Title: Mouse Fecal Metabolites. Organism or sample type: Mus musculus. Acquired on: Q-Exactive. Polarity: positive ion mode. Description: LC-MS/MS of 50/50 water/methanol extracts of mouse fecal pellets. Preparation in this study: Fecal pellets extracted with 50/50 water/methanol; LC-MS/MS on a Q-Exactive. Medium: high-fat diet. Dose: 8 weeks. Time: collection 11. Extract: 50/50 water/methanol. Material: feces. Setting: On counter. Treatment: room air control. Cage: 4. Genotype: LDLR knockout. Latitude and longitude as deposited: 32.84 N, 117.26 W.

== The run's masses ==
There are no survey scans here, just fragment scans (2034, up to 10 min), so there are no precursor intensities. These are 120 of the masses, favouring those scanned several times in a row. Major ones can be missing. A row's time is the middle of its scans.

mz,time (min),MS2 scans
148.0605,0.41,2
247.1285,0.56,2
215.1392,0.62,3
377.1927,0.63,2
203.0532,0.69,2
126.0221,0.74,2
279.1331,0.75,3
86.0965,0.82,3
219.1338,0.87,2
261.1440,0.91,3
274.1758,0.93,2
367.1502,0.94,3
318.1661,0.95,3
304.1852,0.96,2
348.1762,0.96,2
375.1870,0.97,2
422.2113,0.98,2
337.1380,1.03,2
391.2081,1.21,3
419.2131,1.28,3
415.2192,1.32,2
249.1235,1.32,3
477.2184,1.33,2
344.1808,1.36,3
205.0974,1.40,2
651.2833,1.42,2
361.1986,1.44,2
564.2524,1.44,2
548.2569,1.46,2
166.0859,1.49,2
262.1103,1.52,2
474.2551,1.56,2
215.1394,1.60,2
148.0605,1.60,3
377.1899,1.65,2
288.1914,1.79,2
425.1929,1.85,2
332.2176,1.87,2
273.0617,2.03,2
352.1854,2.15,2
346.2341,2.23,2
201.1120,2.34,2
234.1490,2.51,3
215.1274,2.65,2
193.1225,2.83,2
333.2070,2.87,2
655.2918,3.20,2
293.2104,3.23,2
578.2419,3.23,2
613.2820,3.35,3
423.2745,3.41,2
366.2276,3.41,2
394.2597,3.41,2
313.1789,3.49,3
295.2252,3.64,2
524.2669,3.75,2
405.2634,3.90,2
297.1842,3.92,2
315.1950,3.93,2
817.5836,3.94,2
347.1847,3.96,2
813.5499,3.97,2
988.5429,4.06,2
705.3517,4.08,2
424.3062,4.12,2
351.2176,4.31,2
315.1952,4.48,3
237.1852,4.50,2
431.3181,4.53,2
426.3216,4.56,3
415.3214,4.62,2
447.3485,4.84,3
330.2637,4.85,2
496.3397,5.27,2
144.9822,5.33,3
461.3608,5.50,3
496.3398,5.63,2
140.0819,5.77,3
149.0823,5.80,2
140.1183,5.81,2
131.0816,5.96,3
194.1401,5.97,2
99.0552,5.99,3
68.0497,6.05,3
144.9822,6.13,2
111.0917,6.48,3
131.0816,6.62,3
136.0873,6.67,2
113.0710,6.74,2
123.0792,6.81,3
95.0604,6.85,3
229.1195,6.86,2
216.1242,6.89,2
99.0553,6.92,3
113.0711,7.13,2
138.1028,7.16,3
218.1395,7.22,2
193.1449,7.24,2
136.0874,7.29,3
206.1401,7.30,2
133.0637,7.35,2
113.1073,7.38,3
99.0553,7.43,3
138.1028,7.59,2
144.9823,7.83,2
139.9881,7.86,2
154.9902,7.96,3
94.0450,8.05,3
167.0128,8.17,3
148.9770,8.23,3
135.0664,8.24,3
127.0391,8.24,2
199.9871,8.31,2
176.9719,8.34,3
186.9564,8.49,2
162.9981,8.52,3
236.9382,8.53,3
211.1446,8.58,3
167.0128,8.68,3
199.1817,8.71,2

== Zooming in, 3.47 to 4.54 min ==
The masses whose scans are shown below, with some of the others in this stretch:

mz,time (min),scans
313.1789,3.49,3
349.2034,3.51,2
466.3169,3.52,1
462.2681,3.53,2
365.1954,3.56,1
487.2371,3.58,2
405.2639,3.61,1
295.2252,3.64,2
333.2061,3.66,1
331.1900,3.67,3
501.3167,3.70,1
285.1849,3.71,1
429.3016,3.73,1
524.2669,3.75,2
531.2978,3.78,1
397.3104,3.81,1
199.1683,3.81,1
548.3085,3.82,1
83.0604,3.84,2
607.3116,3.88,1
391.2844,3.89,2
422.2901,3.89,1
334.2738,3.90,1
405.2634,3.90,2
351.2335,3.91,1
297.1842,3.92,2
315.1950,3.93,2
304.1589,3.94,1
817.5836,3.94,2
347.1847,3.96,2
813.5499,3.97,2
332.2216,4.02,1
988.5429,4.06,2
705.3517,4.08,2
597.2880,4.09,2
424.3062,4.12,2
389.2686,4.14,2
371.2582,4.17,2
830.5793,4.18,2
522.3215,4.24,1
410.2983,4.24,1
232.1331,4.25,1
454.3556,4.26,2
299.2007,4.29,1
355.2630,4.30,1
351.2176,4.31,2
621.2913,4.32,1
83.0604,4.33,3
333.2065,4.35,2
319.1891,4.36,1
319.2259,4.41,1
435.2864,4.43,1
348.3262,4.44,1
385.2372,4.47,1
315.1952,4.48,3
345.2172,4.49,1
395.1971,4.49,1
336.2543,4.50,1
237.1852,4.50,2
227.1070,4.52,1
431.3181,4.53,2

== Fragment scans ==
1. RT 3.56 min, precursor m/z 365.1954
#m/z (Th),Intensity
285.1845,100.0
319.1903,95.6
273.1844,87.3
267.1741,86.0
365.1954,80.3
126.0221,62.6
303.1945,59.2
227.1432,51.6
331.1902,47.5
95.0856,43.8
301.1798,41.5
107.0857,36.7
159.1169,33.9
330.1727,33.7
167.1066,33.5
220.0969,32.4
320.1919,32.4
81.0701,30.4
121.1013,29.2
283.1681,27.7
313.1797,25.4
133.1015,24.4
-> Ion C20H29O6+, likely [M+H]+ of C20H28O6; structure open. Confidence 0.76.
Fragment ions:
- 81.0701 = C6H9+
- 95.0856 = C7H11+
- 107.0857 = C8H11+
- 121.1013 = C9H13+
- 133.1015 = C10H13+
- 159.1169 = C12H15+
- 167.1066 = C10H15O2+
- 227.1432 = C16H19O+
- 267.1741 = C19H23O+
- 273.1844 = C18H25O2+ loss of C2H4O4
- 283.1681 = C19H23O2+
- 285.1845 = C19H25O2+ loss of CH4O4
- 301.1798 = C19H25O3+ loss of CH2O2 + H2O
- 303.1945 = C19H27O3+ loss of CH2O3
- 319.1903 = C19H27O4+ loss of CH2O2
- 365.1954 = C20H29O6+ precursor

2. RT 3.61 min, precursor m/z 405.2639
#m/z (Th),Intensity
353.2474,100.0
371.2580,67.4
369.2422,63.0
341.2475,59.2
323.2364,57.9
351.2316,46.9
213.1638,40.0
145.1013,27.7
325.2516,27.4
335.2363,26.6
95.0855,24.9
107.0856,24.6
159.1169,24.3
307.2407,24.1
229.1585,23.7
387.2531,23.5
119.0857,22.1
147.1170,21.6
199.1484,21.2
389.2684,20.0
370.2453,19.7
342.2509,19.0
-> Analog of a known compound (COC(=O)CCC(C)C1CCC2C3C(O)CC4CC(O)CCC4(C)C3CC(=O)C12C); mass difference -16.0313, -CH4. Ion C24H37O5+, neutral C24H36O5. The scaffold is a hypothesis.
Fragment ions:
- 95.0855 = C7H11+
- 107.0856 = C8H11+
- 119.0857 = C9H11+
- 145.1013 = C11H13+
- 147.1170 = C11H15+
- 159.1169 = C12H15+
- 199.1484 = C15H19+
- 213.1638 = C16H21+
- 307.2407 = C23H31+
- 325.2516 = C23H33O+ loss of CH4O4
- 351.2316 = C24H31O2+ loss of 3 H2O
- 369.2422 = C24H33O3+ loss of 2 H2O

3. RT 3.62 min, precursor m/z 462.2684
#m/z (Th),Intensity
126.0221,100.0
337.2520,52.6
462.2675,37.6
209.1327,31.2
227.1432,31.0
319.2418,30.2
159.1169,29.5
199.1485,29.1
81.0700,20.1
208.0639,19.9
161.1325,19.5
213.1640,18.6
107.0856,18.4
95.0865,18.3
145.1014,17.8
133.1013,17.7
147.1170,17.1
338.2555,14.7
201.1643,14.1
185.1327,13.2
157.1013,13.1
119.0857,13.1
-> Tentative composition C26H40NO4S+. Confidence 0.64.
Fragment ions:
- 81.0700 = C6H9+
- 95.0865 = C7H11+
- 107.0856 = C8H11+
- 119.0857 = C9H11+
- 126.0221 = C2H8NO3S+
- 133.1013 = C10H13+
- 145.1014 = C11H13+
- 147.1170 = C11H15+
- 157.1013 = C12H13+
- 159.1169 = C12H15+
- 161.1325 = C12H17+
- 185.1327 = C14H17+
- 199.1485 = C15H19+
- 201.1643 = C15H21+
- 208.0639 = C7H14NO4S+
- 209.1327 = C16H17+
- 213.1640 = C16H21+
- 227.1432 = C16H19O+
- 319.2418 = C24H31+
- 337.2520 = C24H33O+
- 462.2675 = C26H40NO4S+ precursor

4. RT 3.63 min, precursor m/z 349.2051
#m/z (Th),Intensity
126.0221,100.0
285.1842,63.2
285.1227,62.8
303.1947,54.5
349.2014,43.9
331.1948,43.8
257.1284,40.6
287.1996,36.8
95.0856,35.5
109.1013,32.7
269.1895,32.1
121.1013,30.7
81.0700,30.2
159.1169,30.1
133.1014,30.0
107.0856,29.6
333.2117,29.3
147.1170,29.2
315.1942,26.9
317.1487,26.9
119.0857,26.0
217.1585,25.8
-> Neutral losses: H2O to 331.1948. Fragments with one fitting formula: 159.1169 C12H15+, 147.1170 C11H15+, 133.1014 C10H13+, 121.1013 C9H13+, 119.0857 C9H11+, 109.1013 C8H13+, 107.0856 C8H11+, 95.0856 C7H11+, 81.0700 C6H9+. No confident formula. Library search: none.

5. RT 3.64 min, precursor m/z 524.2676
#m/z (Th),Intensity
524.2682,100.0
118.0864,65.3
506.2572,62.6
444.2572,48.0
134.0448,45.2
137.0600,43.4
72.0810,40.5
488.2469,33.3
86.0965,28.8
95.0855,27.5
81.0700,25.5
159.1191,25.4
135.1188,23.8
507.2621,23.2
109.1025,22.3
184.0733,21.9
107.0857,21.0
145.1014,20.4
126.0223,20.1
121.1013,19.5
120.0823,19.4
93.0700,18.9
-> Neutral losses: H2O to 506.2572, 2 H2O to 488.2469. Formula candidates: C27H42NO7S+, score 0.73. Top candidate: [M+H]+ of C27H41NO7S. If C27H42NO7S+: assigned ions: 506.2572 C27H40NO6S+, 488.2469 C27H38NO5S+, 444.2572 C26H38NO3S+, 145.1014 C11H13+, 137.0600 C8H9O2+, 134.0448 C4H8NO4+, 126.0223 C2H8NO3S+, 121.1013 C9H13+, 118.0864 C5H12NO2+, 107.0857 C8H11+, 95.0855 C7H11+, 93.0700 C7H9+, 86.0965 C5H12N+, 81.0700 C6H9+, 72.0810 C4H10N+. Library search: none.

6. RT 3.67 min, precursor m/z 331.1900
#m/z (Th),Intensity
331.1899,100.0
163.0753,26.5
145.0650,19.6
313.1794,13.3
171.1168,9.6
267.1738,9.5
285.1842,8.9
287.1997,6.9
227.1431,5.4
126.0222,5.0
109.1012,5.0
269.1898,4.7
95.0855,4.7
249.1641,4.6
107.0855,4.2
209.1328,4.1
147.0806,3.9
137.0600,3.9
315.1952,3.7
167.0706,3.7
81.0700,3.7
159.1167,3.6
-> The ion is C20H27O4+. Confidence 0.99.
Fragment ions:
- 81.0700 = C6H9+
- 95.0855 = C7H11+
- 107.0855 = C8H11+
- 109.1012 = C8H13+
- 137.0600 = C8H9O2+
- 145.0650 = C10H9O+
- 147.0806 = C10H11O+
- 159.1167 = C12H15+
- 163.0753 = C10H11O2+
- 167.0706 = C9H11O3+
- 171.1168 = C13H15+
- 209.1328 = C16H17+
- 227.1431 = C16H19O+
- 249.1641 = C19H21+
- 267.1738 = C19H23O+ loss of CH2O2 + H2O
- 269.1898 = C19H25O+ loss of CH2O3
- 285.1842 = C19H25O2+ loss of CH2O2
- 287.1997 = C19H27O2+ loss of CO2
- 313.1794 = C20H25O3+ loss of H2O
- 331.1899 = C20H27O4+ precursor

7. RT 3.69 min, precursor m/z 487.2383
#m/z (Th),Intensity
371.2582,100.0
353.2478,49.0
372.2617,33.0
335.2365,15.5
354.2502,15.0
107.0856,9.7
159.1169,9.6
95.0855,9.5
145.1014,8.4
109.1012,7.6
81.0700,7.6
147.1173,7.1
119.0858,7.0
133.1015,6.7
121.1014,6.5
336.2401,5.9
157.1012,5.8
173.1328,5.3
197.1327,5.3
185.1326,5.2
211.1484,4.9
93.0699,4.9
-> Ion C24H39O8S+, likely [M+H]+ of C24H38O8S; structure open.

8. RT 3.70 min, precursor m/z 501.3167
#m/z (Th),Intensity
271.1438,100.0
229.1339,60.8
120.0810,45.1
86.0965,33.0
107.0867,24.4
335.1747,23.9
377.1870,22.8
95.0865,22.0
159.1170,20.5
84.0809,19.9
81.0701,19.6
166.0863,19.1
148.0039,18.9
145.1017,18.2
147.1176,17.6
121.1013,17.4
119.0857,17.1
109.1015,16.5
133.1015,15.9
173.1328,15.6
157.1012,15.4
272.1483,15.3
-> Fragments with one fitting formula: 173.1328 C13H17+, 159.1170 C12H15+, 157.1012 C12H13+, 147.1176 C11H15+, 145.1017 C11H13+, 133.1015 C10H13+, 121.1013 C9H13+, 120.0810 C8H10N+, 119.0857 C9H11+, 109.1015 C8H13+, 95.0865 C7H11+, 86.0965 C5H12N+, 84.0809 C5H10N+, 81.0701 C6H9+. Often a marker: 120.0810 (phenylalanine immonium), 86.0965 (leucine or isoleucine immonium), 84.0809 (lysine or pipecolate immonium); isomers are possible. Formula candidates: C25H45N2O8+, score 0.23. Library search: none.

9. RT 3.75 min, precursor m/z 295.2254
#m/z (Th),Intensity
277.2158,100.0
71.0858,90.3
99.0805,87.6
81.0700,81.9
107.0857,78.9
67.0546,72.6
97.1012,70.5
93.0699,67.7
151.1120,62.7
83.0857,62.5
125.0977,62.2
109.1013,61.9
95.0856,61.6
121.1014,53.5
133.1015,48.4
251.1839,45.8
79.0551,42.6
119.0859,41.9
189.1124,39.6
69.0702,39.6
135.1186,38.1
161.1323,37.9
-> Ion C18H31O3+, likely [M+H]+ of C18H30O3; structure open. Confidence 0.95. Class: Fatty Acyls.
Fragment ions:
- 67.0546 = C5H7+
- 69.0702 = C5H9+
- 71.0858 = C5H11+
- 79.0551 = C6H7+
- 81.0700 = C6H9+
- 83.0857 = C6H11+
- 93.0699 = C7H9+
- 95.0856 = C7H11+
- 97.1012 = C7H13+
- 99.0805 = C6H11O+
- 107.0857 = C8H11+
- 109.1013 = C8H13+
- 119.0859 = C9H11+
- 121.1014 = C9H13+
- 133.1015 = C10H13+
- 151.1120 = C10H15O+
- 161.1323 = C12H17+
- 277.2158 = C18H29O2+ loss of H2O

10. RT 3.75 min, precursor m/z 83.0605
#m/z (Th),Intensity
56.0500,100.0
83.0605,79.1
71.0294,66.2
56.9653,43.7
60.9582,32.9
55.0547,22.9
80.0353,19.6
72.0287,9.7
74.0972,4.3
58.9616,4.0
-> The ion is C4H7N2+. A better scan would help confirm this.

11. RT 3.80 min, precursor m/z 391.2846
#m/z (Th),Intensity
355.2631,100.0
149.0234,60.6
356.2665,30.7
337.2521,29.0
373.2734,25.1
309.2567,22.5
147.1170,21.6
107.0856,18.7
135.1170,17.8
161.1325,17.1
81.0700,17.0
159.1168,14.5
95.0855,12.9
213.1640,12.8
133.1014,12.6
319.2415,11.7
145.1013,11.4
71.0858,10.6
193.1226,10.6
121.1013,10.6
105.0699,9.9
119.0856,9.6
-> [M+H]+ of C24H38O4; probably 12-Ketolithocholic acid, CC(CCC(=O)O)C1CCC2C3CCC4CC(O)CCC4(C)C3CC(=O)C12C or a near isomer. Confidence 0.74. Class: Steroids and steroid derivatives.
Structure candidates for C24H38O4 [M+H]+, most likely first:
- 12-Ketolithocholic acid, CC(CCC(=O)O)C1CCC2C3CCC4CC(O)CCC4(C)C3CC(=O)C12C: 0.28
- 3beta-Hydroxy-11-oxo-5beta-cholan-24-oic Acid, CC(CCC(=O)O)C1CCC2C3CCC4CC(O)CCC4(C)C3C(=O)CC12C: 0.12
- 3alpha,7beta-Dihydroxy-5beta-chol-22-en-24-oic Acid, CC(C=CC(=O)O)C1CCC2C3C(O)CC4CC(O)CCC4(C)C3CCC12C: 0.06
- 7beta-Hydroxy-12-oxo-5beta-cholan-24-oic Acid, CC(CCC(=O)O)C1CCC2C3C(O)CC4CCCCC4(C)C3CC(=O)C12C: 0.05
- none of these: 0.49
Fragment ions:
- 71.0858 = C5H11+
- 81.0700 = C6H9+
- 95.0855 = C7H11+
- 105.0699 = C8H9+
- 107.0856 = C8H11+
- 119.0856 = C9H11+
- 121.1013 = C9H13+
- 133.1014 = C10H13+
- 135.1170 = C10H15+
- 145.1013 = C11H13+
- 147.1170 = C11H15+
- 149.0234 = C8H5O3+
- 159.1168 = C12H15+
- 161.1325 = C12H17+
- 193.1226 = C12H17O2+
- 213.1640 = C16H21+
- 309.2567 = C23H33+
- 319.2415 = C24H31+
- 337.2521 = C24H33O+ loss of 3 H2O
- 355.2631 = C24H35O2+ loss of 2 H2O
- 373.2734 = C24H37O3+ loss of H2O

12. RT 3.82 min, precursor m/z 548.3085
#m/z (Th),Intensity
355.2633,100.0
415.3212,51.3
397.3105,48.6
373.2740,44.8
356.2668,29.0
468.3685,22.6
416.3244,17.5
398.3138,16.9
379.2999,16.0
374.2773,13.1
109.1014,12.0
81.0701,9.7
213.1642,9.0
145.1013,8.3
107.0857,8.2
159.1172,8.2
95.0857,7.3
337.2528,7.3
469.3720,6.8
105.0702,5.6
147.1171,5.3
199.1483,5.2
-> Fragments with one fitting formula: 159.1172 C12H15+, 147.1171 C11H15+, 145.1013 C11H13+, 109.1014 C8H13+, 107.0857 C8H11+, 105.0702 C8H9+, 95.0857 C7H11+, 81.0701 C6H9+. No confident formula. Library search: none.

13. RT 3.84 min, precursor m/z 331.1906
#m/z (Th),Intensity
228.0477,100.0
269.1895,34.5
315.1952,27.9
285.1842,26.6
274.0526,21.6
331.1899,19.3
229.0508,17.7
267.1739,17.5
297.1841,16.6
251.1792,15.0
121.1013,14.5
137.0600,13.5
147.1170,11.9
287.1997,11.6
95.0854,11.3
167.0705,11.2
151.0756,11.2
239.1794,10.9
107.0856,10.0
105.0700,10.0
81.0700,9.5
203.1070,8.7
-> The ion is C20H27O4+. Confidence 1.00.
Fragment ions:
- 81.0700 = C6H9+
- 95.0854 = C7H11+
- 105.0700 = C8H9+
- 107.0856 = C8H11+
- 121.1013 = C9H13+
- 137.0600 = C8H9O2+
- 147.1170 = C11H15+
- 151.0756 = C9H11O2+
- 167.0705 = C9H11O3+
- 203.1070 = C13H15O2+
- 239.1794 = C18H23+ loss of C2H4O4
- 251.1792 = C19H23+ loss of CH4O4
- 267.1739 = C19H23O+ loss of CH2O2 + H2O
- 269.1895 = C19H25O+ loss of CH2O3
- 285.1842 = C19H25O2+ loss of CH2O2
- 287.1997 = C19H27O2+ loss of CO2
- 331.1899 = C20H27O4+ precursor

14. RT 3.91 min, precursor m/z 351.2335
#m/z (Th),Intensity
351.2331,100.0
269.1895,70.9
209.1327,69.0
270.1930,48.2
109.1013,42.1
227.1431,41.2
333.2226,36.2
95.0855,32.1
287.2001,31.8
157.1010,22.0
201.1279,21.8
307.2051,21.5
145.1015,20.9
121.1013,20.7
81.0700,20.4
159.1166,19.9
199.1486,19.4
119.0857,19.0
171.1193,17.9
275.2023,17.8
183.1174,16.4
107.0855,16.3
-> Tentative composition C24H31O2+. This ion alone may not settle the call. Confidence 0.86.
Fragment ions:
- 81.0700 = C6H9+
- 95.0855 = C7H11+
- 107.0855 = C8H11+
- 109.1013 = C8H13+
- 119.0857 = C9H11+
- 121.1013 = C9H13+
- 145.1015 = C11H13+
- 157.1010 = C12H13+
- 159.1166 = C12H15+
- 183.1174 = C14H15+
- 199.1486 = C15H19+
- 201.1279 = C14H17O+
- 209.1327 = C16H17+
- 227.1431 = C16H19O+
- 269.1895 = C19H25O+ loss of C5H6O
- 275.2023 = C18H27O2+ loss of C6H4
- 287.2001 = C19H27O2+ loss of C5H4
- 307.2051 = C22H27O+ loss of C2H4O
- 333.2226 = C24H29O+ loss of H2O
- 351.2331 = C24H31O2+ precursor

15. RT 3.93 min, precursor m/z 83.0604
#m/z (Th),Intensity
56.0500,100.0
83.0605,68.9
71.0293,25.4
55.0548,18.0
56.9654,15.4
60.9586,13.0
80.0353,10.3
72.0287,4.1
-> Tentatively Fomepizole, Cc1cn[nH]c1 (C4H6N2, [M+H]+). Confidence 0.67. Class: Azoles.
Structure candidates for C4H6N2 [M+H]+, most likely first:
- Fomepizole, Cc1cn[nH]c1: 0.67
- 4-methylimidazole, Cc1cnc[nH]1: 0.07
- none of these: 0.26
Fragment ions:
- 56.0500 = C3H6N+ loss of HCN
- 83.0605 = C4H7N2+ precursor

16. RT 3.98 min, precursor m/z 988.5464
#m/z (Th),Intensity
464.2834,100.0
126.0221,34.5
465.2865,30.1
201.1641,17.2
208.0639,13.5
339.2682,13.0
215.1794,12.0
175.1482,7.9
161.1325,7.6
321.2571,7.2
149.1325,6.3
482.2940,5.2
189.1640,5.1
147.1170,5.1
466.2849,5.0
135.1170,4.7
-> Fragments with one fitting formula: 161.1325 C12H17+, 149.1325 C11H17+, 147.1170 C11H15+. No confident formula. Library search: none.

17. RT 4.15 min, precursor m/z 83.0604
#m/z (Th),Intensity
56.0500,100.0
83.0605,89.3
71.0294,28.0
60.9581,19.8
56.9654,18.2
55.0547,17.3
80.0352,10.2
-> Tentatively Fomepizole, Cc1cn[nH]c1 (C4H6N2, [M+H]+). Confidence 0.67. Class: Azoles.
Structure candidates for C4H6N2 [M+H]+, most likely first:
- Fomepizole, Cc1cn[nH]c1: 0.67
- 4-methylimidazole, Cc1cnc[nH]1: 0.07
- none of these: 0.26
Fragment ions:
- 56.0500 = C3H6N+ loss of HCN
- 83.0605 = C4H7N2+ precursor

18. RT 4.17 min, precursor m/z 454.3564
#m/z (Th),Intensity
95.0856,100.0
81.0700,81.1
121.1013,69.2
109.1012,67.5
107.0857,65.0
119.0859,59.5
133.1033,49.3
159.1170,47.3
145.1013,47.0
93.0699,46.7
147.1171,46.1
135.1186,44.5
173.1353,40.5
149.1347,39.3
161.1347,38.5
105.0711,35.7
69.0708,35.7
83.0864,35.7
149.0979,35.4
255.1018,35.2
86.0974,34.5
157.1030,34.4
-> Fragments with one fitting formula: 159.1170 C12H15+, 147.1171 C11H15+, 145.1013 C11H13+, 121.1013 C9H13+, 119.0859 C9H11+, 109.1012 C8H13+, 107.0857 C8H11+, 95.0856 C7H11+, 93.0699 C7H9+, 86.0974 C5H12N+, 83.0864 C6H11+, 81.0700 C6H9+, 69.0708 C5H9+. Often a marker: 86.0974 (leucine or isoleucine immonium); isomers are possible. No confident formula. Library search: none.

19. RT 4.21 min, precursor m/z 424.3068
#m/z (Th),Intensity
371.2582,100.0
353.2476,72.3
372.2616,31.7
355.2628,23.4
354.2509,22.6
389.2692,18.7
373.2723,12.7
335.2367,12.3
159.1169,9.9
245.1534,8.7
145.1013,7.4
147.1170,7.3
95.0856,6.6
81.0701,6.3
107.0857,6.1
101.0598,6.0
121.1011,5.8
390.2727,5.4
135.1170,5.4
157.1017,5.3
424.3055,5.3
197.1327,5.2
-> [M+NH4]+ of C24H38O5; probably 3-Dehydrocholic acid, CC(CCC(=O)O)C1CCC2C3C(O)CC4CC(=O)CCC4(C)C3CC(O)C12C or a near isomer. Confidence 0.85. Class: Steroids and steroid derivatives.
Structure candidates for C24H38O5 [M+NH4]+, most likely first:
- 3-Dehydrocholic acid, CC(CCC(=O)O)C1CCC2C3C(O)CC4CC(=O)CCC4(C)C3CC(O)C12C: 0.38
- none of these: 0.62
Fragment ions:
- 81.0701 = C6H9+
- 95.0856 = C7H11+
- 101.0598 = C5H9O2+
- 107.0857 = C8H11+
- 121.1011 = C9H13+
- 135.1170 = C10H15+
- 145.1013 = C11H13+
- 147.1170 = C11H15+
- 157.1017 = C12H13+
- 159.1169 = C12H15+
- 197.1327 = C15H17+
- 335.2367 = C24H31O+
- 353.2476 = C24H33O2+
- 371.2582 = C24H35O3+ loss of 2 H2O + NH3
- 389.2692 = C24H37O4+ loss of H2O + NH3
- 424.3055 = C24H42NO5+ precursor

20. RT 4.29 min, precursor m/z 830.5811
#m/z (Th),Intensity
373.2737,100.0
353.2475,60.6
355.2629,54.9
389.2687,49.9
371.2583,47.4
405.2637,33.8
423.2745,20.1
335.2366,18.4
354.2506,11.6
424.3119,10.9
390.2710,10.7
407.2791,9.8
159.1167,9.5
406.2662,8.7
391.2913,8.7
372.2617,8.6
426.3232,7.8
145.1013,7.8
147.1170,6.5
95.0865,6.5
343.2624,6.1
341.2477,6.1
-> Elutes with scan 19, and the two masses fit one molecule, C24H38O5, as [M+NH4]+ there and [2M+NH4]+ here. Going by this scan only: Fragments with one fitting formula: 159.1167 C12H15+, 147.1170 C11H15+, 145.1013 C11H13+, 95.0865 C7H11+. No confident formula. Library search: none.

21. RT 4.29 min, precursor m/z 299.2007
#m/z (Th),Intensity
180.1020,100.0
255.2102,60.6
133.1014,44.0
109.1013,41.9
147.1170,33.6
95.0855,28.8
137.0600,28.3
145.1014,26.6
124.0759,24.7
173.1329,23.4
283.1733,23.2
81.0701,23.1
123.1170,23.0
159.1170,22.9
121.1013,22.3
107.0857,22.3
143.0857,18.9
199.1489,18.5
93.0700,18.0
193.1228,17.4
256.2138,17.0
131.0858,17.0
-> The ion is C20H27O2+. Confidence 0.99.
Structure candidates for C20H26O2 [M+H]+, most likely first:
- CC(C=CC1=CCC2CC1C2(C)C)=CC=CC(C)=CC(=O)O: 0.10
- 3,4-didehydroretinoic acid, CC(C=CC1=C(C)C=CCC1(C)C)=CC=CC(C)=CC(=O)O: 0.08
- none of these: 0.82
Fragment ions:
- 81.0701 = C6H9+
- 93.0700 = C7H9+
- 95.0855 = C7H11+
- 107.0857 = C8H11+
- 109.1013 = C8H13+
- 121.1013 = C9H13+
- 123.1170 = C9H15+
- 131.0858 = C10H11+
- 133.1014 = C10H13+
- 137.0600 = C8H9O2+
- 143.0857 = C11H11+
- 145.1014 = C11H13+
- 147.1170 = C11H15+
- 159.1170 = C12H15+
- 173.1329 = C13H17+
- 193.1228 = C12H17O2+
- 199.1489 = C15H19+
- 255.2102 = C19H27+ loss of CO2

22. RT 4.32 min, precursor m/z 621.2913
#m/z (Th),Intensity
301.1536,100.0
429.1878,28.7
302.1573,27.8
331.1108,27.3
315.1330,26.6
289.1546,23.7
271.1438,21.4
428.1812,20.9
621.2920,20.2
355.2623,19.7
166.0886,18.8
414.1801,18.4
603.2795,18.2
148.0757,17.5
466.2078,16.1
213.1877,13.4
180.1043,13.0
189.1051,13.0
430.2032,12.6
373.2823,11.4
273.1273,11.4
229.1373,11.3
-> Ion C33H41N4O8+, likely [M+H]+ of C33H40N4O8; structure open. Confidence 0.89. Class: Tetrapyrroles and derivatives. A better scan would help confirm this.
Fragment ions:
- 148.0757 = C9H10NO+
- 271.1438 = C16H19N2O2+
- 273.1273 = C20H17O+
- 289.1546 = C16H21N2O3+
- 301.1536 = C17H21N2O3+
- 315.1330 = C17H19N2O4+
- 331.1108 = C25H15O+
- 355.2623 = C24H35O2+
- 414.1801 = C25H24N3O3+
- 428.1812 = C22H26N3O6+
- 429.1878 = C31H25O2+
- 430.2032 = C27H28NO4+
- 603.2795 = C33H39N4O7+ loss of H2O
- 621.2920 = C33H41N4O8+ precursor

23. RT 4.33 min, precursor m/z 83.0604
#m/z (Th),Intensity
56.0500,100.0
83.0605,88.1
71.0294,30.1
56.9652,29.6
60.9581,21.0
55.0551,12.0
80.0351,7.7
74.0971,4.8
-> Tentatively Fomepizole, Cc1cn[nH]c1 (C4H6N2, [M+H]+). Confidence 0.67. Class: Azoles.
Structure candidates for C4H6N2 [M+H]+, most likely first:
- Fomepizole, Cc1cn[nH]c1: 0.67
- 4-methylimidazole, Cc1cnc[nH]1: 0.07
- none of these: 0.26
Fragment ions:
- 56.0500 = C3H6N+ loss of HCN
- 83.0605 = C4H7N2+ precursor

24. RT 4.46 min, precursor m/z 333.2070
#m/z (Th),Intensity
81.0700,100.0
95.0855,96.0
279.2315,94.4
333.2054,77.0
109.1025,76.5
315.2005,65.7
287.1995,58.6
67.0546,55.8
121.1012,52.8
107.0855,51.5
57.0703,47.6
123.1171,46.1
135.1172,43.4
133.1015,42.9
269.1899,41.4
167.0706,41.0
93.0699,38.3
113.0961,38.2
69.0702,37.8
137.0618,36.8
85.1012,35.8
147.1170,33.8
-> Ion C20H29O4+, likely [M+H]+ of C20H28O4; structure open. Confidence 0.86.
Fragment ions:
- 57.0703 = C4H9+
- 67.0546 = C5H7+
- 69.0702 = C5H9+
- 81.0700 = C6H9+
- 85.1012 = C6H13+
- 93.0699 = C7H9+
- 95.0855 = C7H11+
- 107.0855 = C8H11+
- 113.0961 = C7H13O+
- 121.1012 = C9H13+
- 123.1171 = C9H15+
- 133.1015 = C10H13+
- 135.1172 = C10H15+
- 147.1170 = C11H15+
- 167.0706 = C9H11O3+
- 269.1899 = C19H25O+ loss of CH2O2 + H2O
- 287.1995 = C19H27O2+ loss of CH2O2
- 333.2054 = C20H29O4+ precursor

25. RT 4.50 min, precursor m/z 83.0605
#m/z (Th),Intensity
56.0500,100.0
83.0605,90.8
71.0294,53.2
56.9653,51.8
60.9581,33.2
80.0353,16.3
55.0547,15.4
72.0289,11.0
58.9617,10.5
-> The ion is C4H7N2+. A better scan would help confirm this.

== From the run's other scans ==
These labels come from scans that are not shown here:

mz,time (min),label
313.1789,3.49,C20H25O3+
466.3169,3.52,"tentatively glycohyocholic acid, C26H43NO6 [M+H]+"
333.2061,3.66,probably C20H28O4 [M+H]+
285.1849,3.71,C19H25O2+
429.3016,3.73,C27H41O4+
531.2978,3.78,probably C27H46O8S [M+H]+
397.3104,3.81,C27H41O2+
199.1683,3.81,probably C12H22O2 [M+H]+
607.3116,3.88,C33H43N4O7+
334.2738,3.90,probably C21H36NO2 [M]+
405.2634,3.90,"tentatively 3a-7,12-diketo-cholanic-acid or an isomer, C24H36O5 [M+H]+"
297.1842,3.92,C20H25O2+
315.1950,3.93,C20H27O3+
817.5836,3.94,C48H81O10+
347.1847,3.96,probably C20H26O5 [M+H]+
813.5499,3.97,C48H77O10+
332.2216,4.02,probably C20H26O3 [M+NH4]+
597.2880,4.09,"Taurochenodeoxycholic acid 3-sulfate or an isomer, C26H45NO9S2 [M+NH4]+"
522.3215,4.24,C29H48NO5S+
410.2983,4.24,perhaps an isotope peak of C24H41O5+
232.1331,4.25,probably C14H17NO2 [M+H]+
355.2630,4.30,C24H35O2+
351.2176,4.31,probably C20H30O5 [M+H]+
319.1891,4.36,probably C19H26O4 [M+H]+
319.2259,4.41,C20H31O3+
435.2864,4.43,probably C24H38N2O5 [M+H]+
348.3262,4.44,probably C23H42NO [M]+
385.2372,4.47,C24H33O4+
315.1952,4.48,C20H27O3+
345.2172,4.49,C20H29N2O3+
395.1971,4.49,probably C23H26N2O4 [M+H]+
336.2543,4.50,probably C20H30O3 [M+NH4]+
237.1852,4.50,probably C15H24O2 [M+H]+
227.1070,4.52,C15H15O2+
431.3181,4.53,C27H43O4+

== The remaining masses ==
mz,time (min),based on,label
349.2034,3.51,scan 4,unlabelled
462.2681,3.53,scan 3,tentatively C26H40NO4S+
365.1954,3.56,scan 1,probably C20H28O6 [M+H]+
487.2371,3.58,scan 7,probably C24H38O8S [M+H]+
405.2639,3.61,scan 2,C24H37O5+
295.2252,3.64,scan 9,probably C18H30O3 [M+H]+
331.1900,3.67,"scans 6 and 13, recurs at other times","C20H27O4+ (perhaps background, or a peak's tail)"
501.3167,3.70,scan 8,unlabelled
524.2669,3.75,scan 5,unlabelled
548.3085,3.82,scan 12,unlabelled
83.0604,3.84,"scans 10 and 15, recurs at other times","tentatively Fomepizole, C4H6N2 [M+H]+ (perhaps background, or a peak's tail)"
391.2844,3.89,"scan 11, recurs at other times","likely 12-Ketolithocholic acid or an isomer, C24H38O4 [M+H]+ (perhaps background, or a peak's tail)"
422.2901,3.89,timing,"probably [M+NH4]+ of the molecule that gives 405.2634 (tentatively 3a-7,12-diketo-cholanic-acid or an isomer)"
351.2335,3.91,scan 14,tentatively C24H31O2+
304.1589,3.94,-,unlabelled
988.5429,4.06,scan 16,unlabelled
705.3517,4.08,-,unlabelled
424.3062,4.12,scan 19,"likely 3-Dehydrocholic acid or an isomer, C24H38O5 [M+NH4]+"
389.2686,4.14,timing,probably [M+H-H2O]+ of the molecule that gives 424.3062 (likely 3-Dehydrocholic acid or an isomer)
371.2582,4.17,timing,probably [M+H-2H2O]+ of the molecule that gives 424.3062 (likely 3-Dehydrocholic acid or an isomer)
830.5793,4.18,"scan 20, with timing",probably [2M+NH4]+ of the molecule that gives 424.3062 (likely 3-Dehydrocholic acid or an isomer)
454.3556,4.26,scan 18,unlabelled
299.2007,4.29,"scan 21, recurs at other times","C20H27O2+ (perhaps background, or a peak's tail)"
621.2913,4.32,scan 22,probably C33H40N4O8 [M+H]+
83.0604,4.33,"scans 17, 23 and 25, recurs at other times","tentatively Fomepizole, C4H6N2 [M+H]+ (perhaps background, or a peak's tail)"
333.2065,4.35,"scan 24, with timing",probably [M+H-H2O]+ of the molecule that gives 351.2176 (C20H30O5)

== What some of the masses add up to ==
- At 3.90 min, 2 masses probably come from one molecule, tentatively 3a-7,12-diketo-cholanic-acid or an isomer (C24H36O5): 405.2634 [M+H]+ and 422.2901 [M+NH4]+.
- At 4.12 min, 4 masses probably come from one molecule, likely 3-Dehydrocholic acid or an isomer (C24H38O5): 424.3062 [M+NH4]+, 389.2686 [M+H-H2O]+, 371.2582 [M+H-2H2O]+ and 830.5793 [2M+NH4]+.
- At 4.31 min, 2 masses probably come from one molecule, C20H30O5: 351.2176 [M+H]+ and 333.2065 [M+H-H2O]+.